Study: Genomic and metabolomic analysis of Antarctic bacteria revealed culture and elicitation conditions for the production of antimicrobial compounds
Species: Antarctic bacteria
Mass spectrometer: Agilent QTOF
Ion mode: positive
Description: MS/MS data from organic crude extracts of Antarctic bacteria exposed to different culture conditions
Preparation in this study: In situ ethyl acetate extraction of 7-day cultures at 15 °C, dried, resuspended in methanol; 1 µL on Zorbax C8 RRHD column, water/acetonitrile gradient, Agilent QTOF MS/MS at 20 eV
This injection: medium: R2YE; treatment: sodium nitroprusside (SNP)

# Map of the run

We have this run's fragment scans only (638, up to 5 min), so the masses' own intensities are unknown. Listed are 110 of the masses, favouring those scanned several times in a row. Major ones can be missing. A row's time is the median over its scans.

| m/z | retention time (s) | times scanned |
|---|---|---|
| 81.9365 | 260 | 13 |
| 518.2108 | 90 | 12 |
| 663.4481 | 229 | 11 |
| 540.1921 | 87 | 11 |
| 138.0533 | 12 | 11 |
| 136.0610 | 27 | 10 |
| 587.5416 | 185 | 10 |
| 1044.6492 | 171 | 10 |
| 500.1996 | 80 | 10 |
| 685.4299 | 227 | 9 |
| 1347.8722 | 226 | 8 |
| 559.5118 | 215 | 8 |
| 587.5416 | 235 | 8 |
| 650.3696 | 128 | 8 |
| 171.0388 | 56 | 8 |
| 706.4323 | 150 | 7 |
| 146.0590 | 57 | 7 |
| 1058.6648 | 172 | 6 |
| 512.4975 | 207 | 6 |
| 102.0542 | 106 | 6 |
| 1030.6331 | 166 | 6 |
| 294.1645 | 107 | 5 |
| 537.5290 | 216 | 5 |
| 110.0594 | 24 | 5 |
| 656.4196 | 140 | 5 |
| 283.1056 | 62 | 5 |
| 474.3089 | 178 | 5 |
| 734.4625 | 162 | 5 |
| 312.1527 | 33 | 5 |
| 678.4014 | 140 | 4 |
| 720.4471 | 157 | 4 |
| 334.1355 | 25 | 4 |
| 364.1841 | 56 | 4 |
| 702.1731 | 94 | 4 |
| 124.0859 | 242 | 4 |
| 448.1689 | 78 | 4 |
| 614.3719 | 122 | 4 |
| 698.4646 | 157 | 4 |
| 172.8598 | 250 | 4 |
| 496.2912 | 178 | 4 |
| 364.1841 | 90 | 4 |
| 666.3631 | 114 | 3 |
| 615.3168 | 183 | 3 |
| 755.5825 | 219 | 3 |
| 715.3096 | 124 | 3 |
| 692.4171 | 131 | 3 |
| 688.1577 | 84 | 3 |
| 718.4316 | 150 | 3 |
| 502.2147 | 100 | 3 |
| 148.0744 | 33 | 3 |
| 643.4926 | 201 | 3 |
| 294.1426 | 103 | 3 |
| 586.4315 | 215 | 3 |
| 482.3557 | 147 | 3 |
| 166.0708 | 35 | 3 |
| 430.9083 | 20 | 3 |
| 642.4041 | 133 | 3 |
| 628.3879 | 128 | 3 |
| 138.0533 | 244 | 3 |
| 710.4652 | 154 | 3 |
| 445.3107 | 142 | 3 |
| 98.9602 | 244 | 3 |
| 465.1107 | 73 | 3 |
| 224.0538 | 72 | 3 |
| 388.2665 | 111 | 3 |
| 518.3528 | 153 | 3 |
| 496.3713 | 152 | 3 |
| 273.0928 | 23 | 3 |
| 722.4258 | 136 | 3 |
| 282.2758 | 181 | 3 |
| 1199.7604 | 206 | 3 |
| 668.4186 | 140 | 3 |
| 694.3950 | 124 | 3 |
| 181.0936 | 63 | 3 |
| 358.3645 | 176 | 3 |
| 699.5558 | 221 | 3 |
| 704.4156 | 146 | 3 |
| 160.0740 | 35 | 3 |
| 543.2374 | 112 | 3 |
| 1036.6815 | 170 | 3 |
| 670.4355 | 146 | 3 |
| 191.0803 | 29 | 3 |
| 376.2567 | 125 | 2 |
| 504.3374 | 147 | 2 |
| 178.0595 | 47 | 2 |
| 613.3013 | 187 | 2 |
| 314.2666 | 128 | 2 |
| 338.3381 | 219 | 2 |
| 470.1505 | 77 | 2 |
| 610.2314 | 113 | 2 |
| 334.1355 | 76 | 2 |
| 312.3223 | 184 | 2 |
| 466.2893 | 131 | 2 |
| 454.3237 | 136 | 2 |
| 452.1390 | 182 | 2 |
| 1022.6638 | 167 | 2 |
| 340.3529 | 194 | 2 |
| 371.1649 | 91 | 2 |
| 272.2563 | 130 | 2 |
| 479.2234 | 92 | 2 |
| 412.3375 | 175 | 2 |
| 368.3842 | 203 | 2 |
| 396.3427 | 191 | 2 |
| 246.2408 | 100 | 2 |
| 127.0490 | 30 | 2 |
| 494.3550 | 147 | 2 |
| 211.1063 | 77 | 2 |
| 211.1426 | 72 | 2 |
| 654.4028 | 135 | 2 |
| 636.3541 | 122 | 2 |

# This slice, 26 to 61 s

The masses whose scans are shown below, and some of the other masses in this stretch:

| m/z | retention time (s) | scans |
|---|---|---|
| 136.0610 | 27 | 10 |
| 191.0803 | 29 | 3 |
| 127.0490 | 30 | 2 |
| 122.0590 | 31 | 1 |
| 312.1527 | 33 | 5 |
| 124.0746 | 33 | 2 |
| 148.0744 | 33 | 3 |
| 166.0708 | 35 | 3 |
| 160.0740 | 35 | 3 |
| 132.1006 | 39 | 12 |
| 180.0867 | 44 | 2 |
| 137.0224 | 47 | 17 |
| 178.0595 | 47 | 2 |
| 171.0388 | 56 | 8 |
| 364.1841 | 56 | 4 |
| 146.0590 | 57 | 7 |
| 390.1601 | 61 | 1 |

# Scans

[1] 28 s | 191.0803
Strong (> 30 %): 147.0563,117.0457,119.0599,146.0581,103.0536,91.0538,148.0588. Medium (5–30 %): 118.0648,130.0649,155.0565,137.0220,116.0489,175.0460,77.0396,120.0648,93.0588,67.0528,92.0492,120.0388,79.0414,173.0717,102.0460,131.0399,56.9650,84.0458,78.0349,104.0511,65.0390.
C10H11N2O2+; most likely C10H10N2O2 as [M+H]+. No structure assigned. Confidence 0.83.
Peak assignments: 173.0717 = C10H9N2O+; 147.0563 = C8H7N2O+; 146.0581 = C9H8NO+; 130.0649 = C9H8N+; 119.0599 = C7H7N2+; 118.0648 = C8H8N+; 117.0457 = C7H5N2+; 116.0489 = C8H6N+; 103.0536 = C8H7+; 92.0492 = C6H6N+; 91.0538 = C7H7+; 78.0349 = C5H4N+; 77.0396 = C6H5+; 67.0528 = C5H7+; 65.0390 = C5H5+

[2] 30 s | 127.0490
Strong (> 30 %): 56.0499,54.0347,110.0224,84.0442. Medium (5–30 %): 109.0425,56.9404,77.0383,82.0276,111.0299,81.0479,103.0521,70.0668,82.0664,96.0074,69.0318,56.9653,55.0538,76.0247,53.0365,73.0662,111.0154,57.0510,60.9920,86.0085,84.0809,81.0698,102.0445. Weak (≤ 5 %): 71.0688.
[M+H]+ of C5H6N2O2. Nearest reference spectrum Thymine, Cc1cnc(O)nc1O; the fit is partial, so an isomer is as likely.
Peak assignments: 110.0224 = C5H4NO2+; 84.0442 = C4H6NO+; 82.0276 = C4H4NO+; 56.0499 = C3H6N+; 54.0347 = C3H4N+

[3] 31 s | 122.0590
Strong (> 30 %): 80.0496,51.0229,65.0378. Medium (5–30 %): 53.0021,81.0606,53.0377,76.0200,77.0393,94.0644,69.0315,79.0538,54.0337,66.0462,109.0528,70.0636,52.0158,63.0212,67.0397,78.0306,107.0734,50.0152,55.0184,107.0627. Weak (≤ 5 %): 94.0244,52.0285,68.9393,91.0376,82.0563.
C7H8NO+; most likely C7H7NO as [M+H]+. No structure assigned. This scan alone may not settle the call. Confidence 0.74.
Peak assignments: 94.0644 = C6H8N+; 80.0496 = C5H6N+; 79.0538 = C6H7+; 77.0393 = C6H5+; 65.0378 = C5H5+; 63.0212 = C5H3+; 55.0184 = C3H3O+; 54.0337 = C3H4N+; 53.0377 = C4H5+; 53.0021 = C3HO+; 51.0229 = C4H3+

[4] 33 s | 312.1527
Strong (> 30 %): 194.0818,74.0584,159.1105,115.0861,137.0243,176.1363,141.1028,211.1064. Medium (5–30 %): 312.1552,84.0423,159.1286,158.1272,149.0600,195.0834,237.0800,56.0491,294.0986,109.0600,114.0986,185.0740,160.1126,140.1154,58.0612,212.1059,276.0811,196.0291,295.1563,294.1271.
Best ion formula, uncertain: C14H22N3O5+. Confidence 0.63.
Possible structures for C14H21N3O5 [M+H]+ (probability): 0.11 CC(O)C(N)C(=O)NCCCNC(=O)c1cccc(O)c1O (in silico); 0.89 other
Peak assignments: 312.1552 = C14H22N3O5+ precursor; 211.1064 = C10H15N2O3+; 194.0818 = C10H12NO3+; 158.1272 = C7H16N3O+; 149.0600 = C9H9O2+; 141.1028 = C7H13N2O+; 137.0243 = C7H5O3+; 115.0861 = C5H11N2O+; 109.0600 = C2H9N2O3+; 74.0584 = C3H8NO+; 56.0491 = C3H6N+

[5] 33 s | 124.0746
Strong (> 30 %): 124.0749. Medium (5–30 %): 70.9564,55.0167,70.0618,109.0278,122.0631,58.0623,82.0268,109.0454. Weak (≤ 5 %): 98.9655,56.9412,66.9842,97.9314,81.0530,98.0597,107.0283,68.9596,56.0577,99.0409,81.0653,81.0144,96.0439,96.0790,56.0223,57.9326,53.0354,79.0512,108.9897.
Ion formula C7H10NO+; adduct and structure open. This scan alone may not settle the call.

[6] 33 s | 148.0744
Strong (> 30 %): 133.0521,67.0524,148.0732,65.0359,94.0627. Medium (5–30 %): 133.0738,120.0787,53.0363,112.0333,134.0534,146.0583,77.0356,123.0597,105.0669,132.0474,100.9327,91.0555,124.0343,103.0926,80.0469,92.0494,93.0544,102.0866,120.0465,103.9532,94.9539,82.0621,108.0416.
Neutral losses: CO to 120.0787. Low-mass fragments fit 93.0544 C3H9O3+, 92.0494 C6H6N+.

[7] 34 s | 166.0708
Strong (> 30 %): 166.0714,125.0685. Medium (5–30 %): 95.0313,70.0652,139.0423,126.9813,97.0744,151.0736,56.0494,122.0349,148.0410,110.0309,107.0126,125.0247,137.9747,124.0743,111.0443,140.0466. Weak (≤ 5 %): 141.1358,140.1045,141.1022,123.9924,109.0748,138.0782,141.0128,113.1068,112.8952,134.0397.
Low-mass fragments fit 56.0494 C3H6N+.

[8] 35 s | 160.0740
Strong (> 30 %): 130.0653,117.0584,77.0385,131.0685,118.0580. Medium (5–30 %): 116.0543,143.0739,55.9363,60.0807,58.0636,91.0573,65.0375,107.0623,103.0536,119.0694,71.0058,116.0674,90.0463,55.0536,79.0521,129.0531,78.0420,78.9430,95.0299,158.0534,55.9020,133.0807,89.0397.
Best ion formula, uncertain: C10H10NO+. Some main peaks are unassigned, so the spectrum may be mixed.

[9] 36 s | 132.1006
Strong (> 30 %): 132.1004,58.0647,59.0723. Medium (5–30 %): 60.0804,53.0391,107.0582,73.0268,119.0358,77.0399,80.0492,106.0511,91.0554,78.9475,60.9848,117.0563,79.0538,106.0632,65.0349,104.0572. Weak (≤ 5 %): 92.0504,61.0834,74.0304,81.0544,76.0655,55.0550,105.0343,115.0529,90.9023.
Ion formula C6H14NO2+; adduct and structure open. Confidence 0.99.
Possible structures (probability): 0.18 (2-hydroxy-3-oxopropyl)-trimethylazanium, C[N+](C)(C)CC(O)C=O as [M]+; 0.08 Beta-alanine betaine, C[N+](C)(C)CCC(=O)[O-] as [M+H]+; 0.74 other
Peak assignments: 132.1004 = C6H14NO2+ precursor; 80.0492 = C5H6N+; 79.0538 = C6H7+; 73.0268 = C3H5O2+; 60.0804 = C3H10N+; 58.0647 = C3H8N+; 53.0391 = C4H5+

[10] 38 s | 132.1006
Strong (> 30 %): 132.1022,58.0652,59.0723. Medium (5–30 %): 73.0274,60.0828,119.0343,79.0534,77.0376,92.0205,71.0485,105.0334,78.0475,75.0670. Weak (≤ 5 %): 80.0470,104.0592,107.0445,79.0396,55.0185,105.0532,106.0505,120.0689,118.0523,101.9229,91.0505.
Ion formula C6H14NO2+; adduct and structure open. Confidence 0.99.
Possible structures (probability): 0.18 (2-hydroxy-3-oxopropyl)-trimethylazanium, C[N+](C)(C)CC(O)C=O as [M]+; 0.08 Beta-alanine betaine, C[N+](C)(C)CCC(=O)[O-] as [M+H]+; 0.74 other
Peak assignments: 132.1022 = C6H14NO2+ precursor; 79.0534 = C6H7+; 73.0274 = C3H5O2+; 71.0485 = C4H7O+; 58.0652 = C3H8N+; 55.0185 = C3H3O+

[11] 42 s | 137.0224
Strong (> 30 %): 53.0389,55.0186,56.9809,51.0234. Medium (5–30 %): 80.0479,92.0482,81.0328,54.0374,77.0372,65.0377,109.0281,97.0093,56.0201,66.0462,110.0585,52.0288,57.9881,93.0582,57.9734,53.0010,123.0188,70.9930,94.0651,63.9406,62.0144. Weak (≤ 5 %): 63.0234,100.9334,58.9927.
Ion formula C7H5O3+; adduct and structure open. Confidence 0.93.
Possible structures for C7H4O3 [M+H]+ (probability): 0.09 [2-(oxomethylidene)-4H-pyran-3-ylidene]methanone, O=C=C1CC=COC1=C=O; 0.04 1,3-benzodioxol-2-one, O=c1oc2ccccc2o1; 0.04 furo[3,2-b]pyran-2-one, O=c1cc2occcc-2o1; 0.83 other
Peak assignments: 109.0281 = C6H5O2+; 81.0328 = C5H5O+; 65.0377 = C5H5+; 63.0234 = C5H3+; 55.0186 = C3H3O+; 53.0389 = C4H5+; 53.0010 = C3HO+; 51.0234 = C4H3+

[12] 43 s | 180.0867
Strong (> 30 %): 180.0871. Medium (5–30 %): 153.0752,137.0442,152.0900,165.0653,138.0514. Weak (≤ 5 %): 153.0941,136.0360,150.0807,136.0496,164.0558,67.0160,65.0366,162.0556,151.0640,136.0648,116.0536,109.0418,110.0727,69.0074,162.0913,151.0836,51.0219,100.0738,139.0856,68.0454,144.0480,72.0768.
Neutral losses: HCN to 153.0752. Low-mass fragments fit 69.0074 C2HN2O+.

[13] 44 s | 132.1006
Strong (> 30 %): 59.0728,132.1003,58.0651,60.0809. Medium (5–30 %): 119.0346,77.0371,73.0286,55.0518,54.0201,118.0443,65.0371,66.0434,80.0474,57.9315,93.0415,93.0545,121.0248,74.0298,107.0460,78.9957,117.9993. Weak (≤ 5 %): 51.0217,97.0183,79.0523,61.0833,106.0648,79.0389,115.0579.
Ion formula C6H14NO2+; adduct and structure open. This scan alone may not settle the call. Confidence 0.98.
Possible structures (probability): 0.17 (2-hydroxy-3-oxopropyl)-trimethylazanium, C[N+](C)(C)CC(O)C=O as [M]+; 0.13 Beta-alanine betaine, C[N+](C)(C)CCC(=O)[O-] as [M+H]+; 0.70 other
Peak assignments: 132.1003 = C6H14NO2+ precursor; 73.0286 = C3H5O2+; 65.0371 = C5H5+; 60.0809 = C3H10N+; 58.0651 = C3H8N+; 51.0217 = C4H3+

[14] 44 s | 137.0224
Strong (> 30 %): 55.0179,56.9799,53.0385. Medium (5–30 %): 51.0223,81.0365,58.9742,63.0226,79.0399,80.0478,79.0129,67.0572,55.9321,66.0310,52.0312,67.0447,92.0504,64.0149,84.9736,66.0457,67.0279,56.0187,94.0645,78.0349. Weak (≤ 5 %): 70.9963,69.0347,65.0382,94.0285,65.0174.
Ion formula C7H5O3+; adduct and structure open. Confidence 0.99.
Peak assignments: 63.0226 = C5H3+; 55.0179 = C3H3O+; 53.0385 = C4H5+; 51.0223 = C4H3+

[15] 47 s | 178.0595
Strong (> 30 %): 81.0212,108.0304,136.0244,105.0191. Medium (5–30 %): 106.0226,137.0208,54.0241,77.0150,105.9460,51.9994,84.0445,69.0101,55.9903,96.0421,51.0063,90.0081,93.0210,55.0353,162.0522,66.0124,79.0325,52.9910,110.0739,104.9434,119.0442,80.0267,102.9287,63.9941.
Best ion formula, uncertain: C8H8N3O2+. This scan alone may not settle the call. Confidence 0.79.
Peak assignments: 90.0081 = C4N3+; 84.0445 = C4H6NO+

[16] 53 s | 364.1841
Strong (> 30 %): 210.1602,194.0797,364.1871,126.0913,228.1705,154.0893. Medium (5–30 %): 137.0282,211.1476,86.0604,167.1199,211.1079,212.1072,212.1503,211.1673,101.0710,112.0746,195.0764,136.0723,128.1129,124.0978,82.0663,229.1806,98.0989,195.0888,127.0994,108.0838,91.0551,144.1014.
Low-mass fragments fit 101.0710 C4H9N2O+, 86.0604 C4H8NO+, 82.0663 C5H8N+.

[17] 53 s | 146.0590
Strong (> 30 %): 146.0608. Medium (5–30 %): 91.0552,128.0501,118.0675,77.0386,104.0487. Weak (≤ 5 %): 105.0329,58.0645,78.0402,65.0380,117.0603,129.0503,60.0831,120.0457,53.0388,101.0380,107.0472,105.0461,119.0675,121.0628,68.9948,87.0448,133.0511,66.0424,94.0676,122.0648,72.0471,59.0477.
Ion formula C9H8NO+; adduct and structure open. Confidence 1.00.
Peak assignments: 146.0608 = C9H8NO+ precursor; 128.0501 = C9H6N+; 107.0472 = C7H7O+; 105.0329 = C7H5O+; 104.0487 = C7H6N+; 101.0380 = C8H5+; 91.0552 = C7H7+; 77.0386 = C6H5+; 65.0380 = C5H5+; 53.0388 = C4H5+

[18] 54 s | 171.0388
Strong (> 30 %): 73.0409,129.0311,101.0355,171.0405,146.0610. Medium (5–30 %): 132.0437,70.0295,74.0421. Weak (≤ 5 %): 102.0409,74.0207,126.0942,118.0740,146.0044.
Low-mass fragments fit 73.0409 C2H5N2O+, 70.0295 C3H4NO+.

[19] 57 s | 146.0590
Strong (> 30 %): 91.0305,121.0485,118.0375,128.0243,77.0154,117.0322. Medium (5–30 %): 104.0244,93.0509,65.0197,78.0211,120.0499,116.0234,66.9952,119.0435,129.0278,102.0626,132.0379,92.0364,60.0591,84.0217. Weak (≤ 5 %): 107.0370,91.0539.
Best ion formula, uncertain: C9H8NO+. This scan alone may not settle the call.

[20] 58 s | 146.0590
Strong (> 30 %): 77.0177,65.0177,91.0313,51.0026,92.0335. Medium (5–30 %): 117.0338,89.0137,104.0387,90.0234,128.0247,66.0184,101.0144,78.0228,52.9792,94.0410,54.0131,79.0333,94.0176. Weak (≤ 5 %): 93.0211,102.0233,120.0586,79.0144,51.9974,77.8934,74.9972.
Best ion formula, uncertain: C9H8NO+. Some main peaks are unassigned, so the spectrum may be mixed.

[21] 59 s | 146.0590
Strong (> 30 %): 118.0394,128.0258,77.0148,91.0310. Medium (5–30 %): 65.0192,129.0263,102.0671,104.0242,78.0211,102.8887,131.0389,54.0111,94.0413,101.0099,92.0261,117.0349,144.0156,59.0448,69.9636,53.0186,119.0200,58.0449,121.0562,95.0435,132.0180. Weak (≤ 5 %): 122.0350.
Best ion formula, uncertain: C9H8NO+.

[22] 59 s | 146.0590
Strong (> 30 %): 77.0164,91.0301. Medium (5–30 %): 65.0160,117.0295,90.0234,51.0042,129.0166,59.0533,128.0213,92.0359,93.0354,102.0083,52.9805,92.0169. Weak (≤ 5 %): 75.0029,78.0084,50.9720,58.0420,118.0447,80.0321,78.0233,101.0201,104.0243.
Best ion formula, uncertain: C9H8NO+. Some main peaks are unassigned, so the spectrum may be mixed.

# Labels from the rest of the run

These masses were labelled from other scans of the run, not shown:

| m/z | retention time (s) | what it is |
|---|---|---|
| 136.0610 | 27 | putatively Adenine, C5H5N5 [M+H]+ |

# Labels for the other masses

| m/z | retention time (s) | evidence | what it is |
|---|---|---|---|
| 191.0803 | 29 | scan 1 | probably C10H10N2O2 [M+H]+ |
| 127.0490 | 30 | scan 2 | tentatively Thymine or an isomer, C5H6N2O2 [M+H]+ |
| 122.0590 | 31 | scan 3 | probably C7H7NO [M+H]+ |
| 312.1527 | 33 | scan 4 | tentatively C14H22N3O5+ |
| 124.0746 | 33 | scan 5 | probably C7H10NO+ |
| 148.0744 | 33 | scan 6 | unassigned |
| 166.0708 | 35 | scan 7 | unassigned |
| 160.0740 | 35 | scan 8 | tentatively C10H10NO+ (the spectrum may be mixed) |
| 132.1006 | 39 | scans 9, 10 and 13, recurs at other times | C6H14NO2+ (perhaps background, or a peak's tail) |
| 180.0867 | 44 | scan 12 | unassigned |
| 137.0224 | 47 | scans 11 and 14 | C7H5O3+ |
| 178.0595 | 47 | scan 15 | tentatively C8H8N3O2+ |
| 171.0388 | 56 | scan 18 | unassigned |
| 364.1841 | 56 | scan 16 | unassigned |
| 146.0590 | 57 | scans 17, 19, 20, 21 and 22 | C9H8NO+ |
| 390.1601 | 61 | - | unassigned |